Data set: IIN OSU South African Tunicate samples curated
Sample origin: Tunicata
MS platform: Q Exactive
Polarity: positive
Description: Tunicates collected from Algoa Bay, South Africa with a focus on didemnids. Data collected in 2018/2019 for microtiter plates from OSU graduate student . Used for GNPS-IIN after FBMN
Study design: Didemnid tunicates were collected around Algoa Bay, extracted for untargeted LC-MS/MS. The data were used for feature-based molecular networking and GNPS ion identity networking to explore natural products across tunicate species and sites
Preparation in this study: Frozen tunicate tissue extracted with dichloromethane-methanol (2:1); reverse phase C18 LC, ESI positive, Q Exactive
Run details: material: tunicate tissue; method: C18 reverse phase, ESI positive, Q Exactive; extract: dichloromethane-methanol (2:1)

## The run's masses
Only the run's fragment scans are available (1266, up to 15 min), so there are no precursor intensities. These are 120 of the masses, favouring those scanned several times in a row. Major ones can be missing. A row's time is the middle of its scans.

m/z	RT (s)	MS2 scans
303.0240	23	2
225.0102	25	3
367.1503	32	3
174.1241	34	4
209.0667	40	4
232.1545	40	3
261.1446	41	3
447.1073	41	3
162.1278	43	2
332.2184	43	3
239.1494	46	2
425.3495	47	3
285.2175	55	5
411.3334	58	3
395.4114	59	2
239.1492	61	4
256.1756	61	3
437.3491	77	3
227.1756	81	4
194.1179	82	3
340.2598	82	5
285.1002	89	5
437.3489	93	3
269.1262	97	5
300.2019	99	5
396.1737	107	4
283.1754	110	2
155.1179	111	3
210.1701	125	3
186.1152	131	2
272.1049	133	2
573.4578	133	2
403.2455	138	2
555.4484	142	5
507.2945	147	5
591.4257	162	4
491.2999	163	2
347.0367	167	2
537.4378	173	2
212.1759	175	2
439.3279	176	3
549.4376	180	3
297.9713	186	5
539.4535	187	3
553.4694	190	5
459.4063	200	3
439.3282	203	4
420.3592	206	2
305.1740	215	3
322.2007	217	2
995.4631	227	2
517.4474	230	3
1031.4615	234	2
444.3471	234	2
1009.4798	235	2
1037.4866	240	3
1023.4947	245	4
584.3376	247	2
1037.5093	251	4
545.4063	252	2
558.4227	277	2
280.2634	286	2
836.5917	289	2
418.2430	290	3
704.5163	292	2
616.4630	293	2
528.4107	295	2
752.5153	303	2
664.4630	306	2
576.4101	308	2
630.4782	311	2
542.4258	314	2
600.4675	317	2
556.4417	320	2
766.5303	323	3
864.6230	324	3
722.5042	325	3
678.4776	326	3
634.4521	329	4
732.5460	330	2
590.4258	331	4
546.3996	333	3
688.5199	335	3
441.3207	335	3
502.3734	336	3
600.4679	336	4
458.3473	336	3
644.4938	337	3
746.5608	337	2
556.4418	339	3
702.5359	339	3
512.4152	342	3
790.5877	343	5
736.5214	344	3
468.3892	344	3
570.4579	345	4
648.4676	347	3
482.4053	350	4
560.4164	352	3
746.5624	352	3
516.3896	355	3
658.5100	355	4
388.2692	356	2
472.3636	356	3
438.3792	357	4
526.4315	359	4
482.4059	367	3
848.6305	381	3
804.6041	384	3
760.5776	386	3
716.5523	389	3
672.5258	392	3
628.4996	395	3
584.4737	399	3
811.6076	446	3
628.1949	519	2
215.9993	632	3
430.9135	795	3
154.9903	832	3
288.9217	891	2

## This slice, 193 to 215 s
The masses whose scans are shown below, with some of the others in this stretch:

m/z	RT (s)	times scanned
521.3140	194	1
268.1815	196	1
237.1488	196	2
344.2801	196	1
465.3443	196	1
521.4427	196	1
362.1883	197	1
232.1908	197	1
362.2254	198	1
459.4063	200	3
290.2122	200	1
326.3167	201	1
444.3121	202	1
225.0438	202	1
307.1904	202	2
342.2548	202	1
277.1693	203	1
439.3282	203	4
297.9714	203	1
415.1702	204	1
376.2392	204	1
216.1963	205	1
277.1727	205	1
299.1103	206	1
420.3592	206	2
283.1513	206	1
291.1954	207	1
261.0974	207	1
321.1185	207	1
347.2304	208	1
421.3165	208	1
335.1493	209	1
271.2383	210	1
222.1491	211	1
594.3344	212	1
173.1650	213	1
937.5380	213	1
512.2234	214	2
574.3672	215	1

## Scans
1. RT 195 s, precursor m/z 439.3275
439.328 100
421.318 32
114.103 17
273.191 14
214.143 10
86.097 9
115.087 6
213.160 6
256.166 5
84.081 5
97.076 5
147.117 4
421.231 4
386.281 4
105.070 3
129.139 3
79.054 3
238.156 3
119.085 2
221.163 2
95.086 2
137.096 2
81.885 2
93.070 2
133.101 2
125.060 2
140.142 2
C23H43N4O4+; most likely C23H42N4O4 as [M+H]+. No structure assigned. Estimated probability 0.94.
Peaks:
  439.328 C23H43N4O4+ (precursor)
  421.318 C23H41N4O3+ loss of H2O
  386.281 C23H36N3O2+ loss of 2 H2O + NH3
  273.191 C12H25N4O3+
  256.166 C12H22N3O3+
  238.156 C12H20N3O2+
  214.143 C11H20NO3+
  213.160 C11H21N2O2+
  147.117 C11H15+
  140.142 C9H18N+
  137.096 C9H13O+
  133.101 C10H13+
  129.139 C7H17N2+
  125.060 C7H9O2+
  119.085 C9H11+
  115.087 C5H11N2O+
  114.103 C5H12N3+
  105.070 C8H9+
  97.076 C5H9N2+
  95.086 C7H11+
  93.070 C7H9+
  86.097 C5H12N+
  84.081 C5H10N+
  79.054 C6H7+

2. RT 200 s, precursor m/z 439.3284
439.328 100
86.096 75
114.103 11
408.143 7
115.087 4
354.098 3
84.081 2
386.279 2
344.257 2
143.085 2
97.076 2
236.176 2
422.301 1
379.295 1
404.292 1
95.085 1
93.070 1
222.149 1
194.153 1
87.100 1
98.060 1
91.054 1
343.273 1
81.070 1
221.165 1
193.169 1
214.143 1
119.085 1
C23H43N4O4+; most likely C23H42N4O4 as [M+H]+. No structure assigned. A better scan would help confirm this. Estimated probability 0.86.
Peaks:
  439.328 C23H43N4O4+ (precursor)
  115.087 C5H11N2O+
  114.103 C5H12N3+
  86.096 C5H12N+

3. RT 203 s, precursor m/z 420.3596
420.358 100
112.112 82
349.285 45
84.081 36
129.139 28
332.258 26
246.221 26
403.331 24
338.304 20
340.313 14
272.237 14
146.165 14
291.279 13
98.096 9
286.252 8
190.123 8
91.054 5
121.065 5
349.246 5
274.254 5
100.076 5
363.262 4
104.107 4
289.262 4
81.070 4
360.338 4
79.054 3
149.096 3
C25H46N3O2+; most likely C25H45N3O2 as [M+H]+. No structure assigned. Estimated probability 0.77.
Peaks:
  420.358 C25H46N3O2+ (precursor)
  403.331 C25H43N2O2+ loss of NH3
  360.338 C23H42N3+ loss of C2H4O2
  349.285 C21H37N2O2+ loss of C4H9N
  338.304 C21H40NO2+ loss of C4H6N2
  332.258 C21H34NO2+ loss of C4H12N2
  291.279 C19H35N2+
  289.262 C19H33N2+
  286.252 C20H32N+
  274.254 C19H32N+
  272.237 C19H30N+
  246.221 C17H28N+
  190.123 C12H16NO+
  149.096 C10H13O+
  146.165 C7H20N3+
  129.139 C7H17N2+
  121.065 C8H9O+
  112.112 C7H14N+
  104.107 C5H14NO+
  100.076 C5H10NO+
  98.096 C6H12N+
  91.054 C7H7+
  84.081 C5H10N+
  81.070 C6H9+
  79.054 C6H7+

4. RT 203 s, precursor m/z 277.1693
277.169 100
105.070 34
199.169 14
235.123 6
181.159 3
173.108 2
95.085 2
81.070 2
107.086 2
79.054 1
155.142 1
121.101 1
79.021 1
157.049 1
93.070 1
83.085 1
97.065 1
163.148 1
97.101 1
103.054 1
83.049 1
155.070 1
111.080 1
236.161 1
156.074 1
Tentative composition C19H21N2+. Estimated probability 0.74.
Peaks:
  277.169 C19H21N2+ (precursor)
  235.123 C16H15N2+ loss of C3H6
  173.108 C11H13N2+
  107.086 C8H11+
  105.070 C8H9+
  95.085 C7H11+
  81.070 C6H9+
  79.054 C6H7+

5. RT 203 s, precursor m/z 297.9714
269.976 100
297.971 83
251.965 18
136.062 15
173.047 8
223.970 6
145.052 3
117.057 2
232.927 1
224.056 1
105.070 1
C11H9BrNO4+; most likely C11H8BrNO4 as [M+H]+. No structure assigned. Estimated probability 0.99. Class: Quinolines and derivatives.
Peaks:
  297.971 C11H9BrNO4+ (precursor)
  269.976 C10H9BrNO3+ loss of CO
  251.965 C10H7BrNO2+ loss of CH2O2
  223.970 C9H7BrNO+ loss of C2H2O3
Possible structures for C11H8BrNO4 [M+H]+ (probability):
  5-bromo-8-methoxy-4-oxo-1H-quinoline-2-carboxylic acid, COc1ccc(Br)c2c(=O)cc(C(=O)O)[nH]c12: 0.33
  8-bromo-5-methoxy-4-oxo-1H-quinoline-2-carboxylic acid, COc1ccc(Br)c2[nH]c(C(=O)O)cc(=O)c12: 0.13
  6-bromo-4-hydroxy-8-methoxyquinoline-2-carboxylic acid, COc1cc(Br)cc2c(=O)cc(C(=O)O)[nH]c12: 0.09
  8-bromo-6-methoxy-4-oxo-1H-quinoline-2-carboxylic acid, COc1cc(Br)c2[nH]c(C(=O)O)cc(=O)c2c1: 0.05
  Cc1ccc(O)c2[nH]c(C(=O)O)c(Br)c(=O)c12: 0.04
  something else: 0.36

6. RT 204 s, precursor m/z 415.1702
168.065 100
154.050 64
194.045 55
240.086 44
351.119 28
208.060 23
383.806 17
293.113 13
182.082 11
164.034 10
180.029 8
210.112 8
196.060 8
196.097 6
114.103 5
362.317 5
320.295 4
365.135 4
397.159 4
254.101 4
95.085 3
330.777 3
Ranked ion formulas (unconfirmed): C18H27N2O9+, score 0.50. Top candidate: [M+H]+ of C18H26N2O9. Under C18H27N2O9+: peaks explained: 365.135 C17H21N2O7+, 351.119 C16H19N2O7+, 293.113 C14H17N2O5+, 240.086 C11H14NO5+, 210.112 C11H16NO3+, 208.060 C10H10NO4+, 196.097 C10H14NO3+, 196.060 C9H10NO4+, 194.045 C9H8NO4+, 182.082 C9H12NO3+, 180.029 C8H6NO4+, 168.065 C8H10NO3+, 164.034 C8H6NO3+, 154.050 C7H8NO3+. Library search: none.

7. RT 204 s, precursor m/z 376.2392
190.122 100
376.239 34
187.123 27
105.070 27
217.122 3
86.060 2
Ranked ion formulas (unconfirmed): C24H30N3O+, score 0.79. Top candidate: [M+H]+ of C24H29N3O. Under C24H30N3O+: peaks explained: 190.122 C12H16NO+, 187.123 C12H15N2+, 105.070 C8H9+. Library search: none.

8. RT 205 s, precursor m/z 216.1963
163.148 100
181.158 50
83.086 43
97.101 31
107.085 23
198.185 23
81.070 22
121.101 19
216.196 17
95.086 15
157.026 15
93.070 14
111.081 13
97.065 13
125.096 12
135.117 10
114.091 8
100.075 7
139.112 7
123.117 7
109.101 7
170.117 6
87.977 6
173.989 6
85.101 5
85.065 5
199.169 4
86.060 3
The ion is C12H26NO2+. Estimated probability 1.00.
Peaks:
  216.196 C12H26NO2+ (precursor)
  199.169 C12H23O2+ loss of NH3
  198.185 C12H24NO+ loss of H2O
  181.158 C12H21O+ loss of H2O + NH3
  163.148 C12H19+ loss of 2 H2O + NH3
  139.112 C9H15O+
  135.117 C10H15+
  123.117 C9H15+
  121.101 C9H13+
  114.091 C6H12NO+
  111.081 C7H11O+
  109.101 C8H13+
  107.085 C8H11+
  100.075 C5H10NO+
  97.101 C7H13+
  97.065 C6H9O+
  95.086 C7H11+
  93.070 C7H9+
  85.101 C6H13+
  85.065 C5H9O+
  83.086 C6H11+
  81.070 C6H9+

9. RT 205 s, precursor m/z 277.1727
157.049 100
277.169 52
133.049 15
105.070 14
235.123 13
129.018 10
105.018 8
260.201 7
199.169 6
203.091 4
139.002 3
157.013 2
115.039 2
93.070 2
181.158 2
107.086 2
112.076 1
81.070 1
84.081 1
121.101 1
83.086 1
Low-mass fragments fit 105.070 C8H9+. No formula scored well. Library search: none.

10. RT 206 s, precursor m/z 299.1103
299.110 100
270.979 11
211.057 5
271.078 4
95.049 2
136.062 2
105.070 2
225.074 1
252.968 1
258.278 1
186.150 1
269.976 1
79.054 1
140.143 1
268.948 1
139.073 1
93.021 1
Tentative composition C12H20NaO7+.

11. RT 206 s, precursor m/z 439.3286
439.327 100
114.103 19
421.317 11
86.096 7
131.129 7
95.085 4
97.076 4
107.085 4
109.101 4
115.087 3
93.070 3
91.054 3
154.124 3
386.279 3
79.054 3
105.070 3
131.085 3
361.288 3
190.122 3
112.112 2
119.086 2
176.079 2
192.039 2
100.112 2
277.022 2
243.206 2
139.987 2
Tentative composition C23H43N4O4+. Estimated probability 0.69.
Peaks:
  439.327 C23H43N4O4+ (precursor)
  421.317 C23H41N4O3+ loss of H2O
  386.279 C23H36N3O2+ loss of 2 H2O + NH3
  243.206 C13H27N2O2+
  192.039 C8H6N3O3+
  190.122 C12H16NO+
  154.124 C9H16NO+
  131.129 C5H15N4+
  131.085 C10H11+
  119.086 C9H11+
  115.087 C5H11N2O+
  114.103 C5H12N3+
  112.112 C7H14N+
  109.101 C8H13+
  107.085 C8H11+
  105.070 C8H9+
  100.112 C6H14N+
  97.076 C5H9N2+
  95.085 C7H11+
  93.070 C7H9+
  91.054 C7H7+
  86.096 C5H12N+
  79.054 C6H7+

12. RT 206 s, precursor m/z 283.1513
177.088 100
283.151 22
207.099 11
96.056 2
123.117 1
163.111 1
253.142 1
No formula scored well. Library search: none.

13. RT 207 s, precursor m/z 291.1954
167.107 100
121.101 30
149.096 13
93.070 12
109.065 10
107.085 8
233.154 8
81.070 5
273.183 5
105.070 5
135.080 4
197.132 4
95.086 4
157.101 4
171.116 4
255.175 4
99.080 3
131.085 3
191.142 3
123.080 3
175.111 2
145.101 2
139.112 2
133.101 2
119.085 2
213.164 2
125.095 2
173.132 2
The ion is C18H27O3+. Estimated probability 1.00.
Peaks:
  273.183 C18H25O2+ loss of H2O
  233.154 C15H21O2+ loss of C3H6O
  197.132 C15H17+
  167.107 C10H15O2+
  149.096 C10H13O+
  135.080 C9H11O+
  121.101 C9H13+
  109.065 C7H9O+
  107.085 C8H11+
  105.070 C8H9+
  95.086 C7H11+
  93.070 C7H9+
  81.070 C6H9+

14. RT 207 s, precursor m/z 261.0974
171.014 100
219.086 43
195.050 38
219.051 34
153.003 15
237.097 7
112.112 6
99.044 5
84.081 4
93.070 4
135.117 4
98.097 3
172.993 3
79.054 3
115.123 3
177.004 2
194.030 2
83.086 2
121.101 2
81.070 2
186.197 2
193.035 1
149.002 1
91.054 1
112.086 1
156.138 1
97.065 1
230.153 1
Precursor loses C2H2O to 219.086, C3H6 to 219.051. No formula scored well. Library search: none.

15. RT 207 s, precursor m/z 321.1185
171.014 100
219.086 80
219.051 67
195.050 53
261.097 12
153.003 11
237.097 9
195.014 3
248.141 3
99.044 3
Precursor loses C2H4O2 to 261.097. Ranked ion formulas (unconfirmed): C13H21O9+, score 0.82; C14H17N4O5+, score 0.12. Top candidate: [M+H]+ of C13H20O9. Under C13H21O9+: assigned product ions: 261.097 C11H17O7+, 237.097 C9H17O7+, 219.086 C9H15O6+, 219.051 C8H11O7+, 195.050 C6H11O7+. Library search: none.

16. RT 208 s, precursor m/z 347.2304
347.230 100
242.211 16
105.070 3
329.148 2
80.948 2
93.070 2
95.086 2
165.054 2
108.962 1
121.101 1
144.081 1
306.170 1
Low-mass fragments fit 144.081 C10H10N+, 121.101 C9H13+, 105.070 C8H9+, 95.086 C7H11+, 93.070 C7H9+. No formula scored well. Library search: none.

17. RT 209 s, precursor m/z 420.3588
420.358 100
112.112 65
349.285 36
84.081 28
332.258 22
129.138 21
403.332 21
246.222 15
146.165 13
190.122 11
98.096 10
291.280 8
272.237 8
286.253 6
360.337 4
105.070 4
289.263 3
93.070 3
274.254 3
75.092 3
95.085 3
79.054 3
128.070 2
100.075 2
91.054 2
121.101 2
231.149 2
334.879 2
C25H46N3O2+; most likely C25H45N3O2 as [M+H]+. No structure assigned. Estimated probability 0.77.
Peaks:
  420.358 C25H46N3O2+ (precursor)
  403.332 C25H43N2O2+ loss of NH3
  360.337 C23H42N3+ loss of C2H4O2
  349.285 C21H37N2O2+ loss of C4H9N
  332.258 C21H34NO2+ loss of C4H12N2
  291.280 C19H35N2+
  289.263 C19H33N2+
  286.253 C20H32N+
  274.254 C19H32N+
  272.237 C19H30N+
  246.222 C17H28N+
  190.122 C12H16NO+
  146.165 C7H20N3+
  129.138 C7H17N2+
  112.112 C7H14N+
  105.070 C8H9+
  98.096 C6H12N+
  93.070 C7H9+
  84.081 C5H10N+
  75.092 C3H11N2+

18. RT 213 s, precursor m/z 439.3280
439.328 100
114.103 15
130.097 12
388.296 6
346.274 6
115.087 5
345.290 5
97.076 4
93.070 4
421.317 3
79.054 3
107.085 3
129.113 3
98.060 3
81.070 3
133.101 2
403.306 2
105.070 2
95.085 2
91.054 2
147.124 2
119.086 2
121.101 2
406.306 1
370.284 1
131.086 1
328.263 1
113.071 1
Tentative composition C23H43N4O4+. Estimated probability 0.83.
Peaks:
  439.328 C23H43N4O4+ (precursor)
  421.317 C23H41N4O3+ loss of H2O
  403.306 C23H39N4O2+ loss of 2 H2O
  346.274 C22H36NO2+ loss of CH7N3O2
  345.290 C22H37N2O+ loss of CH6N2O3
  328.263 C22H34NO+
  147.124 C5H15N4O+
  133.101 C10H13+
  131.086 C10H11+
  130.097 C5H12N3O+
  129.113 C5H13N4+
  121.101 C9H13+
  119.086 C9H11+
  115.087 C5H11N2O+
  114.103 C5H12N3+
  113.071 C5H9N2O+
  107.085 C8H11+
  105.070 C8H9+
  98.060 C5H8NO+
  97.076 C5H9N2+
  95.085 C7H11+
  93.070 C7H9+
  91.054 C7H7+
  81.070 C6H9+
  79.054 C6H7+

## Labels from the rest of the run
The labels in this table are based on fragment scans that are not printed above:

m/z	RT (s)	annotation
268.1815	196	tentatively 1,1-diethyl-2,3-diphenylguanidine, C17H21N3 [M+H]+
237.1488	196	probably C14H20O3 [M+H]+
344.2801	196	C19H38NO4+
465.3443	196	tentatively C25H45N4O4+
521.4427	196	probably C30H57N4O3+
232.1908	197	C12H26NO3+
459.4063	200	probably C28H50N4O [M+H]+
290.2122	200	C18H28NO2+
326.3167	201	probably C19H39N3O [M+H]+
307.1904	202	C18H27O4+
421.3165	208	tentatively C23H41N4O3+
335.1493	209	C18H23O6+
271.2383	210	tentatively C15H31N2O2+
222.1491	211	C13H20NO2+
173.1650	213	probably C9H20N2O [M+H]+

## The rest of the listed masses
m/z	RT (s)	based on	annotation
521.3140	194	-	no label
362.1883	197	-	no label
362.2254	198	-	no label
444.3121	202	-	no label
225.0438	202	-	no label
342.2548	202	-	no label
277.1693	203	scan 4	tentatively C19H21N2+
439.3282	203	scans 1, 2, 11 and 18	probably C23H42N4O4 [M+H]+
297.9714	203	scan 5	probably C11H8BrNO4 [M+H]+
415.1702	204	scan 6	no label
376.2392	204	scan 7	no label
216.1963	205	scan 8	C12H26NO2+
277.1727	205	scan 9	no label
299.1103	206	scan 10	tentatively C12H20NaO7+
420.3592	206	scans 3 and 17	probably C25H45N3O2 [M+H]+
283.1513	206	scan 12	no label
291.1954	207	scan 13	C18H27O3+
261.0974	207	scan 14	no label
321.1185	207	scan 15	no label
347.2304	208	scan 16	no label
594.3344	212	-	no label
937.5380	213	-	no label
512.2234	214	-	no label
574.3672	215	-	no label